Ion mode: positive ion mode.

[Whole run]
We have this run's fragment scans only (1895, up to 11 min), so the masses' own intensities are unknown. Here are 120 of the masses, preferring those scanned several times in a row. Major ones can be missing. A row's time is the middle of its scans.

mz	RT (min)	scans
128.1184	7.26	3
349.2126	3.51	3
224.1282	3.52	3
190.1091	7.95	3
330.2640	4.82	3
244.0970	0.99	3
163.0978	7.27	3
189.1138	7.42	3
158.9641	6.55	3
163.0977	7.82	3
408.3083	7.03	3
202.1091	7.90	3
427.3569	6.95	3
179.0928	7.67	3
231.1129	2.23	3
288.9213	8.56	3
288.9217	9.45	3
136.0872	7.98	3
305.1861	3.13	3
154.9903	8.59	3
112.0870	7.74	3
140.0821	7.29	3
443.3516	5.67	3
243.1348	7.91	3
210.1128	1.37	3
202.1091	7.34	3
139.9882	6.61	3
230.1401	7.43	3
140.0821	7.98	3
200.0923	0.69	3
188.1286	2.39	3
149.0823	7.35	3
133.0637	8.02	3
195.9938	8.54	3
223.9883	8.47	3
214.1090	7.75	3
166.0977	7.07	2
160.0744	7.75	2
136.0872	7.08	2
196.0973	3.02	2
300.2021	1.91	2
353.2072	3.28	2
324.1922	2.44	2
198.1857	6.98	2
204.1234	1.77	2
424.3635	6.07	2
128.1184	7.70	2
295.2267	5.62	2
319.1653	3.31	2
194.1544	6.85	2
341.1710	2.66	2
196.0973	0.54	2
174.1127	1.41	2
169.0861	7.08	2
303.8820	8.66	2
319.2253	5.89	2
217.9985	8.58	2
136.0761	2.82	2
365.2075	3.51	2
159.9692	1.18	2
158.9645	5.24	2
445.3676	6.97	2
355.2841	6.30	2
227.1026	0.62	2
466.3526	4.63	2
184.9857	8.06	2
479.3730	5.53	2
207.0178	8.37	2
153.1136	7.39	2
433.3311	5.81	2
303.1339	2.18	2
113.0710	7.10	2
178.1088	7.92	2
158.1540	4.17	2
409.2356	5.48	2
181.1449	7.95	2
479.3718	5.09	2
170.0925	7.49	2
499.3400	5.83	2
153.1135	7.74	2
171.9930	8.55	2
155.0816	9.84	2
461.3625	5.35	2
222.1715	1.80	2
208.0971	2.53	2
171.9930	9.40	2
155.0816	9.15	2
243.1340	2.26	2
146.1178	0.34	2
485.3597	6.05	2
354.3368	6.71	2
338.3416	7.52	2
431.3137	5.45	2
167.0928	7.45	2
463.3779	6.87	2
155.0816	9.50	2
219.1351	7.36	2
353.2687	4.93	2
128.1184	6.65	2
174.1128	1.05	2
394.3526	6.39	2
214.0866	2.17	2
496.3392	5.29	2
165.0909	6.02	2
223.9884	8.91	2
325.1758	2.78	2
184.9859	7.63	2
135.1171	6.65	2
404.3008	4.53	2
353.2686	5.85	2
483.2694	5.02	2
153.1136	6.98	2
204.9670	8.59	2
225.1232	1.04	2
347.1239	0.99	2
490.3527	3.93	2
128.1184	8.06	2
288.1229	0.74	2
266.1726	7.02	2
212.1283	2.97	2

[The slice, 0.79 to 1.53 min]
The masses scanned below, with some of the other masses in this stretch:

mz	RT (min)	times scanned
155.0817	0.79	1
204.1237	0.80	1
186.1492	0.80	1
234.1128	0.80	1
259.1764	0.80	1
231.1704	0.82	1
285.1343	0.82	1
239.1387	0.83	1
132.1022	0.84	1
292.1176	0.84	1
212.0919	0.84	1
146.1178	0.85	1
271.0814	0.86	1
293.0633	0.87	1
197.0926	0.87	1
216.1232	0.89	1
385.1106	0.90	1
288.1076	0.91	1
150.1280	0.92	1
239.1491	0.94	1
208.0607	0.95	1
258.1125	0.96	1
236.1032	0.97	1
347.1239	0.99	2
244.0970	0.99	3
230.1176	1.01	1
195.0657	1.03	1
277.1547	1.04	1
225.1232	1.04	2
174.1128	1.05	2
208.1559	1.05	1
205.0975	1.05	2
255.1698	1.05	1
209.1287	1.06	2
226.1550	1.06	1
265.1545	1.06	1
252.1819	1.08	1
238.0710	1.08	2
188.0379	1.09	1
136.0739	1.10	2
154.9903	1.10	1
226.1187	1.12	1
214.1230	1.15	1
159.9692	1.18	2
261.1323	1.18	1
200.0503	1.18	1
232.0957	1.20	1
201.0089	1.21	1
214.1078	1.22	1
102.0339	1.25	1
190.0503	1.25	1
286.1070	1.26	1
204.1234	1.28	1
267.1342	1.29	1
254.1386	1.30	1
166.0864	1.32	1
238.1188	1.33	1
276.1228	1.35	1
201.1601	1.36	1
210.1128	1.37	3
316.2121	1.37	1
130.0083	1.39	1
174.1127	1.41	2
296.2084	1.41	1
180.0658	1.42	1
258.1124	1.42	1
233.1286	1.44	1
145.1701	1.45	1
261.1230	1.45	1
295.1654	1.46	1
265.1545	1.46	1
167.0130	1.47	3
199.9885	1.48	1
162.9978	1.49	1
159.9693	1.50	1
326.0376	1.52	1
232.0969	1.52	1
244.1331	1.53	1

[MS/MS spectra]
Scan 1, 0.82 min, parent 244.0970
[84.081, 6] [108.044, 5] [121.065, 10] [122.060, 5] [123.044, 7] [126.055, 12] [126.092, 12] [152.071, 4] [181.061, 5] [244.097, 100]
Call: The ion is C14H14NO3+. This scan alone may not settle the call.

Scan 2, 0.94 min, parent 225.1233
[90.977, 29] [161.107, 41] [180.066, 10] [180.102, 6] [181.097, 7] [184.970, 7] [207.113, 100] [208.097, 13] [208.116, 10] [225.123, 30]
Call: Ion C11H17N2O3+, likely [M+H]+ of C11H16N2O3; structure open.
Assigned peaks:
- 225.123 C11H17N2O3+ (precursor)
- 208.097 C11H14NO3+ (loss of NH3)
- 207.113 C11H15N2O2+ (loss of H2O)
- 181.097 C9H13N2O2+ (loss of C2H4O)
- 180.102 C10H14NO2+ (loss of CH3NO)
- 180.066 C9H10NO3+ (loss of C2H7N)
- 161.107 C10H13N2+ (loss of CH2O2 + H2O)

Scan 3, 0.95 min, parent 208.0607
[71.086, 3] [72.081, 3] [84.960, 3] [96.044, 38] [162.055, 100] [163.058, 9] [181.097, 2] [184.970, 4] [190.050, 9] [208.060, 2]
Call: Ion C10H10NO4+, likely [M+H]+ of C10H9NO4; structure open.
Assigned peaks:
- 208.060 C10H10NO4+ (precursor)
- 190.050 C10H8NO3+ (loss of H2O)
- 162.055 C9H8NO2+ (loss of CH2O2)
- 96.044 C5H6NO+
Candidates for C10H9NO4 [M+H]+, with the chance of each:
- 2-(6-hydroxy-2-oxo-1,3-dihydroindol-3-yl)acetic acid, O=C(O)CC1C(=O)Nc2cc(O)ccc21 17%
- 2-(5-hydroxy-2-oxo-1,3-dihydroindol-3-yl)acetic acid, O=C(O)CC1C(=O)Nc2ccc(O)cc21 (in silico) 7%
- none of these 76%

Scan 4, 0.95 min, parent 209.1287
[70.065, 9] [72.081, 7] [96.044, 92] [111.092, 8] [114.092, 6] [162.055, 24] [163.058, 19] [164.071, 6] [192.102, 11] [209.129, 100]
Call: The ion is C11H17N2O2+.
Assigned peaks:
- 209.129 C11H17N2O2+ (precursor)
- 192.102 C11H14NO2+ (loss of NH3)
- 164.071 C9H10NO2+ (loss of C2H7N)
- 114.092 C6H12NO+ (loss of C5H5NO)
- 111.092 C6H11N2+ (loss of C5H6O2)
- 96.044 C5H6NO+
- 72.081 C4H10N+
- 70.065 C4H8N+

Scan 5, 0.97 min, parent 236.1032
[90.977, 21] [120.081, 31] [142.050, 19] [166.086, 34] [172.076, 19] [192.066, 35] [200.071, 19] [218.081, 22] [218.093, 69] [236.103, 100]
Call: The ion is C11H14N3O3+.
Assigned peaks:
- 236.103 C11H14N3O3+ (precursor)
- 218.093 C11H12N3O2+ (loss of H2O)
- 192.066 C10H10NO3+ (loss of CH4N2)
- 166.086 C9H12NO2+ (loss of C2H2N2O)
- 142.050 C6H8NO3+ (loss of C5H6N2)
- 120.081 C8H10N+
Candidates for C11H13N3O3 [M+H]+, with the chance of each:
- 4-[(2-oxo-1,3-dihydrobenzimidazol-5-yl)amino]butanoic acid, O=C(O)CCCNc1ccc2[nH]c(=O)[nH]c2c1 17%
- none of these 83%

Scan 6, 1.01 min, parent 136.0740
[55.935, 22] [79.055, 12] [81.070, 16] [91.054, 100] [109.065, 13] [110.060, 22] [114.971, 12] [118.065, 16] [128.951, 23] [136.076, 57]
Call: The ion is C8H10NO+.
Assigned peaks:
- 136.076 C8H10NO+ (precursor)
- 118.065 C8H8N+ (loss of H2O)
- 110.060 C6H8NO+ (loss of C2H2)
- 109.065 C7H9O+ (loss of HCN)
- 91.054 C7H7+ (loss of CH3NO)
- 81.070 C6H9+ (loss of C2HNO)
- 79.055 C6H7+ (loss of C2H3NO)

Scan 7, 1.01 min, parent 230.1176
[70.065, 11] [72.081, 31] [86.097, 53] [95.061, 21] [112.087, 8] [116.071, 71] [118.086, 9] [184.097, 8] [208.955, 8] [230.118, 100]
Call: Ion formula probably C14H16NO2+.

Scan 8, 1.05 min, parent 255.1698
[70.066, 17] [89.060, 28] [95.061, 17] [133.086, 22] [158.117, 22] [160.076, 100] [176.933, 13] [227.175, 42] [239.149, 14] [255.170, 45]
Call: Ion formula probably C13H23N2O3+.
Assigned peaks:
- 255.170 C13H23N2O3+ (precursor)
- 227.175 C12H23N2O2+ (loss of CO)
- 160.076 C10H10NO+
- 158.117 C8H16NO2+ (loss of C5H7NO)
- 95.061 C5H7N2+
- 70.066 C4H8N+

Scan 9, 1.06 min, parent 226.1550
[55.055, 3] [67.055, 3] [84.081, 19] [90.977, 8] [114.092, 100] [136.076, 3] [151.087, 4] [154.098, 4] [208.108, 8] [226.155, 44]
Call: Ion C11H20N3O2+, likely [M+H]+ of C11H19N3O2; structure open.
Assigned peaks:
- 226.155 C11H20N3O2+ (precursor)
- 114.092 C6H12NO+
- 84.081 C5H10N+

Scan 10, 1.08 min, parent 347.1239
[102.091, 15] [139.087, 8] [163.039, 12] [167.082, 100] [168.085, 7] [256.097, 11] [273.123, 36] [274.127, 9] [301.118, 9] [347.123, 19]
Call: Ion C17H19N2O6+, likely [M+H]+ of C17H18N2O6; structure open.
Assigned peaks:
- 347.123 C17H19N2O6+ (precursor)
- 301.118 C16H17N2O4+ (loss of CH2O2)
- 273.123 C15H17N2O3+ (loss of C2H2O3)
- 256.097 C15H14NO3+ (loss of C2H5NO3)
- 167.082 C8H11N2O2+
- 163.039 C9H7O3+
- 139.087 C7H11N2O+
- 102.091 C5H12NO+

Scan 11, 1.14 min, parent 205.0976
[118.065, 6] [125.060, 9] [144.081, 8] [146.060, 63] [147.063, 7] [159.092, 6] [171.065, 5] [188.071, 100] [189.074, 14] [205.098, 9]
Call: Tentative: Tryptophan (C11H12N2O2, [M+H]+), NC(Cc1c[nH]c2ccccc12)C(=O)O, or a close isomer. The spectrum does not separate it from O=C(O)CNCc1c[nH]c2ccccc12.
Assigned peaks:
- 205.098 C11H13N2O2+ (precursor)
- 188.071 C11H10NO2+ (loss of NH3)
- 159.092 C10H11N2+ (loss of CH2O2)
- 146.060 C9H8NO+ (loss of C2H5NO)
- 144.081 C10H10N+ (loss of CH3NO2)
- 118.065 C8H8N+ (loss of C3H5NO2)

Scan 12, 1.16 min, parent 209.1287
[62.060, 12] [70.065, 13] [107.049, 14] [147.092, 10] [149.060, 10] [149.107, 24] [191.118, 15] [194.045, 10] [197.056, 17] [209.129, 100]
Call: The ion is C11H17N2O2+.
Assigned peaks:
- 209.129 C11H17N2O2+ (precursor)
- 191.118 C11H15N2O+ (loss of H2O)
- 149.107 C9H13N2+ (loss of C2H4O2)
- 149.060 C9H9O2+ (loss of C2H8N2)
- 147.092 C9H11N2+ (loss of C2H6O2)
- 107.049 C7H7O+
- 70.065 C4H8N+
- 62.060 C2H8NO+

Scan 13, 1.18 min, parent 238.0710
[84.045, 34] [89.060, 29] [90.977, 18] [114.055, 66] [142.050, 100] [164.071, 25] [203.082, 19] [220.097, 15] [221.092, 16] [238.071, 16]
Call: The ion is C11H12NO5+.
Assigned peaks:
- 238.071 C11H12NO5+ (precursor)
- 164.071 C9H10NO2+ (loss of C2H2O3)
- 142.050 C6H8NO3+ (loss of C5H4O2)
- 114.055 C5H8NO2+
- 84.045 C4H6NO+
Candidates for C11H11NO5 [M+H]+, with the chance of each:
- O=C(CN1C(=O)CCC1C(=O)O)c1ccco1 21%
- C#CCC(C(=O)O)N1C(=O)C2CCC(O2)C1=O 5%
- N-(carboxycarbonyl)-phenylalanine, O=C(O)C(=O)NC(Cc1ccccc1)C(=O)O 4%
- none of these 70%

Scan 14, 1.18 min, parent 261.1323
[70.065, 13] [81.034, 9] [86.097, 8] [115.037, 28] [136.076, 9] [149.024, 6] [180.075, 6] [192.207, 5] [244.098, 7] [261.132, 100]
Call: Small ions: 136.076 C8H10NO+, 86.097 C5H12N+, 81.034 C5H5O+, 70.065 C4H8N+.

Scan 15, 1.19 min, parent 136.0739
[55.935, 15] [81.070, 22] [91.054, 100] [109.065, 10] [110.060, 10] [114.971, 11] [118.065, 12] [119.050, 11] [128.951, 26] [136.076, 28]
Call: The ion is C8H10NO+.
Assigned peaks:
- 136.076 C8H10NO+ (precursor)
- 119.050 C8H7O+ (loss of NH3)
- 118.065 C8H8N+ (loss of H2O)
- 110.060 C6H8NO+ (loss of C2H2)
- 109.065 C7H9O+ (loss of HCN)
- 91.054 C7H7+ (loss of CH3NO)
- 81.070 C6H9+ (loss of C2HNO)

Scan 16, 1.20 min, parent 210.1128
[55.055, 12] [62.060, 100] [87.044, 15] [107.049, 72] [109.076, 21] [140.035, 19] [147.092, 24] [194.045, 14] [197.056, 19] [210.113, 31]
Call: Ion C11H16NO3+, likely [M+H]+ of C11H15NO3; structure open.
Assigned peaks:
- 210.113 C11H16NO3+ (precursor)
- 140.035 C6H6NO3+ (loss of C5H10)
- 107.049 C7H7O+
- 87.044 C4H7O2+
- 62.060 C2H8NO+
- 55.055 C4H7+
Candidates for C11H15NO3 [M+H]+, with the chance of each:
- N-(2-hydroxyethyl)-3-(4-hydroxyphenyl)propanamide, O=C(CCc1ccc(O)cc1)NCCO 10%
- NCCOC(=O)CCc1ccc(O)cc1 (in silico) 9%
- none of these 81%

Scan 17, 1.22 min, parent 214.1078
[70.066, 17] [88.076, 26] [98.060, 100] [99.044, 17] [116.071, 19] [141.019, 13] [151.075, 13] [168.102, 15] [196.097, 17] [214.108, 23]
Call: Ion C10H16NO4+, likely [M+H]+ of C10H15NO4; structure open.
Assigned peaks:
- 214.108 C10H16NO4+ (precursor)
- 196.097 C10H14NO3+ (loss of H2O)
- 168.102 C9H14NO2+ (loss of CH2O2)
- 151.075 C9H11O2+ (loss of CH5NO2)
- 141.019 C6H5O4+ (loss of C4H11N)
- 116.071 C5H10NO2+ (loss of C5H6O2)
- 99.044 C5H7O2+
- 98.060 C5H8NO+
- 88.076 C4H10NO+
- 70.066 C4H8N+

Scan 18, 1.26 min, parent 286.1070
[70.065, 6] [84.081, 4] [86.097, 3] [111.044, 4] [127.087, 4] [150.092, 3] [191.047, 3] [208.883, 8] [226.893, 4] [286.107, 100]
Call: The ion is C16H16NO4+. This scan alone may not settle the call.

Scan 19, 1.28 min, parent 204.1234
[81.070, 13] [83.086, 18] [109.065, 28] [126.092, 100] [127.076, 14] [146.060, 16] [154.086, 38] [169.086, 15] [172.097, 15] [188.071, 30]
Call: The ion is C9H18NO4+.
Assigned peaks:
- 172.097 C8H14NO3+ (loss of CH4O)
- 169.086 C9H13O3+ (loss of H2O + NH3)
- 154.086 C8H12NO2+
- 127.076 C7H11O2+ (loss of C2H7NO2)
- 126.092 C7H12NO+ (loss of C2H6O3)
- 109.065 C7H9O+
- 83.086 C6H11+
- 81.070 C6H9+

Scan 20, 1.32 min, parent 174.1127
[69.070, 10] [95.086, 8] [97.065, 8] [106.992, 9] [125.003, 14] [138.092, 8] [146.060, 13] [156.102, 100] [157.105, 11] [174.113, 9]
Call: Ion C8H16NO3+, likely [M+H]+ of C8H15NO3; structure open.
Assigned peaks:
- 174.113 C8H16NO3+ (precursor)
- 156.102 C8H14NO2+ (loss of H2O)
- 138.092 C8H12NO+ (loss of 2 H2O)
- 97.065 C6H9O+ (loss of C2H7NO2)
- 95.086 C7H11+ (loss of CH5NO3)
- 69.070 C5H9+
Candidates for C8H15NO3 [M+H]+, with the chance of each:
- 8-amino-3-oxooctanoic acid, NCCCCCC(=O)CC(=O)O 10%
- none of these 90%

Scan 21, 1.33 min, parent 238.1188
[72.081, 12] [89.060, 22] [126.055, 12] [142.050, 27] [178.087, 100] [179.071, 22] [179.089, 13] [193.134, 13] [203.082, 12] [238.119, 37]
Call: Ion formula probably C11H16N3O3+.
Assigned peaks:
- 238.119 C11H16N3O3+ (precursor)
- 203.082 C11H11N2O2+ (loss of H2O + NH3)
- 179.071 C10H11O3+ (loss of CH5N3)
- 178.087 C10H12NO2+ (loss of CH4N2O)
- 142.050 C6H8NO3+ (loss of C5H8N2)
- 126.055 C6H8NO2+
- 72.081 C4H10N+

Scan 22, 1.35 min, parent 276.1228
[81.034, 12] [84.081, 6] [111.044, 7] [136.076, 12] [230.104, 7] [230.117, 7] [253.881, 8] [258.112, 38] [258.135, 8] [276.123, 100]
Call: The ion is C15H18NO4+.
Assigned peaks:
- 276.123 C15H18NO4+ (precursor)
- 258.112 C15H16NO3+ (loss of H2O)
- 136.076 C8H10NO+
- 111.044 C6H7O2+
- 84.081 C5H10N+
- 81.034 C5H5O+
Candidates for C15H17NO4 [M+H]+, with the chance of each:
- Dubinidine, COc1c2c(nc3ccccc13)OC(C(C)(O)CO)C2 13%
- none of these 87%

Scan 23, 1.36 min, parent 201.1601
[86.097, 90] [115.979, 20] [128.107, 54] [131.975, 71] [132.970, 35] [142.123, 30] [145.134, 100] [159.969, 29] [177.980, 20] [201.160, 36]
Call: Ion C10H21N2O2+, likely [M+H]+ of C10H20N2O2; structure open. Class: Carboxylic acids and derivatives.
Assigned peaks:
- 201.160 C10H21N2O2+ (precursor)
- 145.134 C7H17N2O+ (loss of C3H4O)
- 142.123 C8H16NO+ (loss of C2H5NO)
- 128.107 C7H14NO+ (loss of C3H7NO)
- 86.097 C5H12N+
Candidates for C10H20N2O2 [M+H]+, with the chance of each:
- CCC(=O)NCCCCCNC(C)=O (in silico) 15%
- none of these 85%

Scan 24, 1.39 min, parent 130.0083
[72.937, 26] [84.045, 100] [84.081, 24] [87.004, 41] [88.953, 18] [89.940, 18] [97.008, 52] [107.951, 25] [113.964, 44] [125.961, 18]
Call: No confident match or formula.

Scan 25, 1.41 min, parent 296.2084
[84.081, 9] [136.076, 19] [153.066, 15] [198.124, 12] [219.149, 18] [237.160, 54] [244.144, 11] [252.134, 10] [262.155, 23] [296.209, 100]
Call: Candidate ion formulas, none certain: C14H26N5O2+ 0.55. The first would be C14H25N5O2 as [M+H]+. If C14H26N5O2+: assigned product ions: 237.160 C13H21N2O2+, 219.149 C13H19N2O+, 198.124 C9H16N3O2+, 153.066 C7H9N2O2+, 136.076 C8H10NO+, 84.081 C5H10N+.

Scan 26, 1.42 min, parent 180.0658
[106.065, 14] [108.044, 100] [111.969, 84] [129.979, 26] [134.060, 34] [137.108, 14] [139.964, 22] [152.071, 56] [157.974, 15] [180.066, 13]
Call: The ion is C9H10NO3+.
Assigned peaks:
- 180.066 C9H10NO3+ (precursor)
- 152.071 C8H10NO2+ (loss of CO)
- 134.060 C8H8NO+ (loss of CH2O2)
- 108.044 C6H6NO+ (loss of C3H4O2)
- 106.065 C7H8N+ (loss of C2H2O3)
Candidates, with the chance of each:
- 2-[2-formyl-5-(hydroxymethyl)pyrrol-1-yl]propanoic acid, CC(C(=O)O)n1c(C=O)ccc1CO as [M+H-H2O]+ (in silico) 9%
- CC1C(=O)OCc2ccc(C=O)n21 as [M+H]+ 8%
- none of these 83%

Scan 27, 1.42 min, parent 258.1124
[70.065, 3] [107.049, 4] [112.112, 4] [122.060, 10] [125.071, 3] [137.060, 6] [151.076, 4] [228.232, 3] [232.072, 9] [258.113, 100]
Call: Ion formula probably C15H16NO3+.
Assigned peaks:
- 258.113 C15H16NO3+ (precursor)
- 151.076 C9H11O2+
- 137.060 C8H9O2+
- 122.060 C7H8NO+
- 107.049 C7H7O+
- 70.065 C4H8N+
Candidates for C15H15NO3 [M+H]+, with the chance of each:
- N-[(4-hydroxy-3-methoxyphenyl)methyl]benzamide, COc1cc(CNC(=O)c2ccccc2)ccc1O 18%
- 2-(6-methoxy-2,4-dihydro-1,3-benzoxazin-3-yl)phenol, COc1ccc2c(c1)CN(c1ccccc1O)CO2 6%
- 2-methoxy-4-[(4-methoxyphenyl)iminomethyl]phenol, COc1ccc(N=Cc2ccc(O)c(OC)c2)cc1 5%
- 2-methoxy-6-[(4-methoxyphenyl)iminomethyl]phenol, COc1ccc(N=Cc2cccc(OC)c2O)cc1 4%
- none of these 67%

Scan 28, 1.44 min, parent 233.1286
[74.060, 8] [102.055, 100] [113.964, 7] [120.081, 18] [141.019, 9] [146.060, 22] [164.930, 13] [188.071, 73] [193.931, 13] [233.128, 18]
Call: [M+H]+ of C13H16N2O2; best candidate, uncertain: 2-(dimethylamino)-3-(1H-indol-3-yl)propanoic acid, CN(C)C(Cc1c[nH]c2ccccc12)C(=O)O. Class: Indoles and derivatives.
Assigned peaks:
- 233.128 C13H17N2O2+ (precursor)
- 188.071 C11H10NO2+ (loss of C2H7N)
- 146.060 C9H8NO+ (loss of C4H9NO)
- 120.081 C8H10N+
- 102.055 C4H8NO2+
- 74.060 C3H8NO+
Candidates for C13H16N2O2 [M+H]+, with the chance of each:
- 2-(dimethylamino)-3-(1H-indol-3-yl)propanoic acid, CN(C)C(Cc1c[nH]c2ccccc12)C(=O)O 69%
- none of these 31%

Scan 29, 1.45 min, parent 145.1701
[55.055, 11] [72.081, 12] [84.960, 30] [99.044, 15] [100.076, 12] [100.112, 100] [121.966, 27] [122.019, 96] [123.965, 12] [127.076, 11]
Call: Ion C8H21N2+, likely [M+H]+ of C8H20N2; structure open. Some main peaks are unassigned, so the spectrum may be mixed.

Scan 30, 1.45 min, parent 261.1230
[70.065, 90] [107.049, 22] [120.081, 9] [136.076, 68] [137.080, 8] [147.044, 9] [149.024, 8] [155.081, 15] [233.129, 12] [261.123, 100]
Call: Tentative: cyclo(tyrosyl-prolyl) (C14H16N2O3, [M+H]+), O=C1C(Cc2ccc(O)cc2)N=C(O)C2CCCN12, or a close isomer. Class: Organic acids and derivatives > Carboxylic acids and derivatives.
Assigned peaks:
- 261.123 C14H17N2O3+ (precursor)
- 233.129 C13H17N2O2+ (loss of CO)
- 155.081 C7H11N2O2+
- 147.044 C9H7O2+
- 136.076 C8H10NO+
- 107.049 C7H7O+
- 70.065 C4H8N+

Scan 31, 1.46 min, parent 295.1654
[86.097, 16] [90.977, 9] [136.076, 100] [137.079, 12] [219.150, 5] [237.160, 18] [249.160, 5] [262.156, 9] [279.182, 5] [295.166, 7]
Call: Likely H-Tyr-Ile-OH, CCC(C)C(NC(=O)C(N)Cc1ccc(O)cc1)C(=O)O or a close isomer (C15H22N2O4, [M+H]+). Class: Carboxylic acids and derivatives.
Assigned peaks:
- 295.166 C15H23N2O4+ (precursor)
- 249.160 C14H21N2O2+ (loss of CH2O2)
- 237.160 C13H21N2O2+ (loss of C2H2O2)
- 219.150 C13H19N2O+ (loss of C2H4O3)
- 136.076 C8H10NO+
- 86.097 C5H12N+

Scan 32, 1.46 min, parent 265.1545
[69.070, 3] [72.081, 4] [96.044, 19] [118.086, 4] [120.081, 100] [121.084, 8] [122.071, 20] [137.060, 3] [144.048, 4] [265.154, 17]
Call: Likely Phenylalanylvaline, CC(C)C(NC(=O)C(N)Cc1ccccc1)C(=O)O or a close isomer (C14H20N2O3, [M+H]+). Class: Carboxylic acids and derivatives.
Assigned peaks:
- 265.154 C14H21N2O3+ (precursor)
- 120.081 C8H10N+
- 118.086 C5H12NO2+
- 96.044 C5H6NO+

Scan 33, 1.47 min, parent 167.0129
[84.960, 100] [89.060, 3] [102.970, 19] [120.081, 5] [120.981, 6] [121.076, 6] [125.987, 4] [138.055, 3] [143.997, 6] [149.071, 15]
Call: Reads as inorganic or metal-containing ion.

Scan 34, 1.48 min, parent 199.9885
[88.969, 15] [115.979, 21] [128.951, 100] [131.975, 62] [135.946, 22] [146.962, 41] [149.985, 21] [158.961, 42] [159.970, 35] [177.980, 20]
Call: Reads as inorganic or metal-containing ion.

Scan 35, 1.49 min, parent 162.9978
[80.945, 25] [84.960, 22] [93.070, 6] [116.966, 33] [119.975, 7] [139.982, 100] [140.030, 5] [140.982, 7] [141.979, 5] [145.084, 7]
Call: Reads as inorganic or metal-containing ion.

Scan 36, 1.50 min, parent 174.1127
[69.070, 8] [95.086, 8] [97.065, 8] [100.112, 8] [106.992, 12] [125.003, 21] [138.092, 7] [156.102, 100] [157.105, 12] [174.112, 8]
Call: Ion C8H16NO3+, likely [M+H]+ of C8H15NO3; structure open.
Assigned peaks:
- 174.112 C8H16NO3+ (precursor)
- 156.102 C8H14NO2+ (loss of H2O)
- 138.092 C8H12NO+ (loss of 2 H2O)
- 100.112 C6H14N+ (loss of C2H2O3)
- 97.065 C6H9O+ (loss of C2H7NO2)
- 95.086 C7H11+ (loss of CH5NO3)
- 69.070 C5H9+
Candidates for C8H15NO3 [M+H]+, with the chance of each:
- 8-amino-3-oxooctanoic acid, NCCCCCC(=O)CC(=O)O 10%
- none of these 90%

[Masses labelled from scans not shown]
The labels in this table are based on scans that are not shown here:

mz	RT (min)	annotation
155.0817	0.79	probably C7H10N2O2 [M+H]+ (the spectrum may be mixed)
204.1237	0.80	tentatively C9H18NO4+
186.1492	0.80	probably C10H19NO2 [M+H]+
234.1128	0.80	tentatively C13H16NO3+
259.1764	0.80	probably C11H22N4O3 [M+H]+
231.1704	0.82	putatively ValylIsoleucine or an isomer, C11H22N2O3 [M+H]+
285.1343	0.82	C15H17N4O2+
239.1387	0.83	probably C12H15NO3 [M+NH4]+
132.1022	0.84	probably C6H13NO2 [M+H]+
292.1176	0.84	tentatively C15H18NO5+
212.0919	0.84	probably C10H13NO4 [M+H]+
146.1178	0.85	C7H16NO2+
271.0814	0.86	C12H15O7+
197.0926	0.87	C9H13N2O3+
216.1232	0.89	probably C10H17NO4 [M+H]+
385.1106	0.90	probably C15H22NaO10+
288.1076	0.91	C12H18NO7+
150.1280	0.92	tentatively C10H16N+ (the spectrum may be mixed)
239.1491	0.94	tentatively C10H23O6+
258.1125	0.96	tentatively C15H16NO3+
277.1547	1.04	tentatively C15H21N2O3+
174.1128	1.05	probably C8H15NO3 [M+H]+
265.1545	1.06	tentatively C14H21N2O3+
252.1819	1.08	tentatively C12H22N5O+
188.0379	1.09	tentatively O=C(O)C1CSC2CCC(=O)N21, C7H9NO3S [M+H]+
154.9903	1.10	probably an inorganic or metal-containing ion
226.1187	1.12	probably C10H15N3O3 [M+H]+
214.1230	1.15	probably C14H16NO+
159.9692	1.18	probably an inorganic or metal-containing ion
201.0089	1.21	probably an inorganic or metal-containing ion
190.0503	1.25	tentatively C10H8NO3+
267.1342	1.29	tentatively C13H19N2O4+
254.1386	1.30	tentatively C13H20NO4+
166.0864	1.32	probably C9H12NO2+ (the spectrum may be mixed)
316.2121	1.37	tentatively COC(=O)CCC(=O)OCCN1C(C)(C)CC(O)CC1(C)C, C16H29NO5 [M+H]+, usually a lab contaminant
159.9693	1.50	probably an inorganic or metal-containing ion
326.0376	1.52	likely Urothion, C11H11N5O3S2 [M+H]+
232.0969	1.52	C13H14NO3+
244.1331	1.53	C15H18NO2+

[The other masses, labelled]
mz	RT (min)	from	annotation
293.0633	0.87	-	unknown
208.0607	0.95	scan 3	probably C10H9NO4 [M+H]+
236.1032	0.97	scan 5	C11H14N3O3+
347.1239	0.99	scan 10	probably C17H18N2O6 [M+H]+
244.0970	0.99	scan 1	probably C14H14NO3+
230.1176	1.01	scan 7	tentatively C14H16NO2+
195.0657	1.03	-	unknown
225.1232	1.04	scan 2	probably C11H16N2O3 [M+H]+
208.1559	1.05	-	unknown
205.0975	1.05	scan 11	tentatively Tryptophan or an isomer, C11H12N2O2 [M+H]+
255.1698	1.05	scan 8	tentatively C13H23N2O3+
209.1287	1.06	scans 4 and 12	C11H17N2O2+
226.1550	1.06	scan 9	probably C11H19N3O2 [M+H]+
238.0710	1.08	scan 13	C11H12NO5+
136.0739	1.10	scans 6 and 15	C8H10NO+
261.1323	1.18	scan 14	unknown
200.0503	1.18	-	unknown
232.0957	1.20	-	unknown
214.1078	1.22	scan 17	probably C10H15NO4 [M+H]+
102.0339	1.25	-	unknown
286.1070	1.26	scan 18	probably C16H16NO4+
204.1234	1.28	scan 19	C9H18NO4+
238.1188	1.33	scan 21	tentatively C11H16N3O3+
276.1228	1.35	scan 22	C15H18NO4+
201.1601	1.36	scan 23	probably C10H20N2O2 [M+H]+
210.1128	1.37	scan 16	probably C11H15NO3 [M+H]+
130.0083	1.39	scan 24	unknown
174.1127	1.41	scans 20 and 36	probably C8H15NO3 [M+H]+
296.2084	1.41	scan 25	unknown
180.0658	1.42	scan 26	C9H10NO3+
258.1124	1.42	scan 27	tentatively C15H16NO3+
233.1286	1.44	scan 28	tentatively 2-(dimethylamino)-3-(1H-indol-3-yl)propanoic acid, C13H16N2O2 [M+H]+
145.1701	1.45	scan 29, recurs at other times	probably C8H20N2 [M+H]+ (the spectrum may be mixed) (perhaps background, or a peak's tail)
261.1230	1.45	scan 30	tentatively cyclo(tyrosyl-prolyl) or an isomer, C14H16N2O3 [M+H]+
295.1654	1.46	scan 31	likely H-Tyr-Ile-OH or an isomer, C15H22N2O4 [M+H]+
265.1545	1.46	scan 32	likely Phenylalanylvaline or an isomer, C14H20N2O3 [M+H]+
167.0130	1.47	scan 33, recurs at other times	probably an inorganic or metal-containing ion (perhaps background, or a peak's tail)
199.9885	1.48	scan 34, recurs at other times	probably an inorganic or metal-containing ion (perhaps background, or a peak's tail)
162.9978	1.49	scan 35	probably an inorganic or metal-containing ion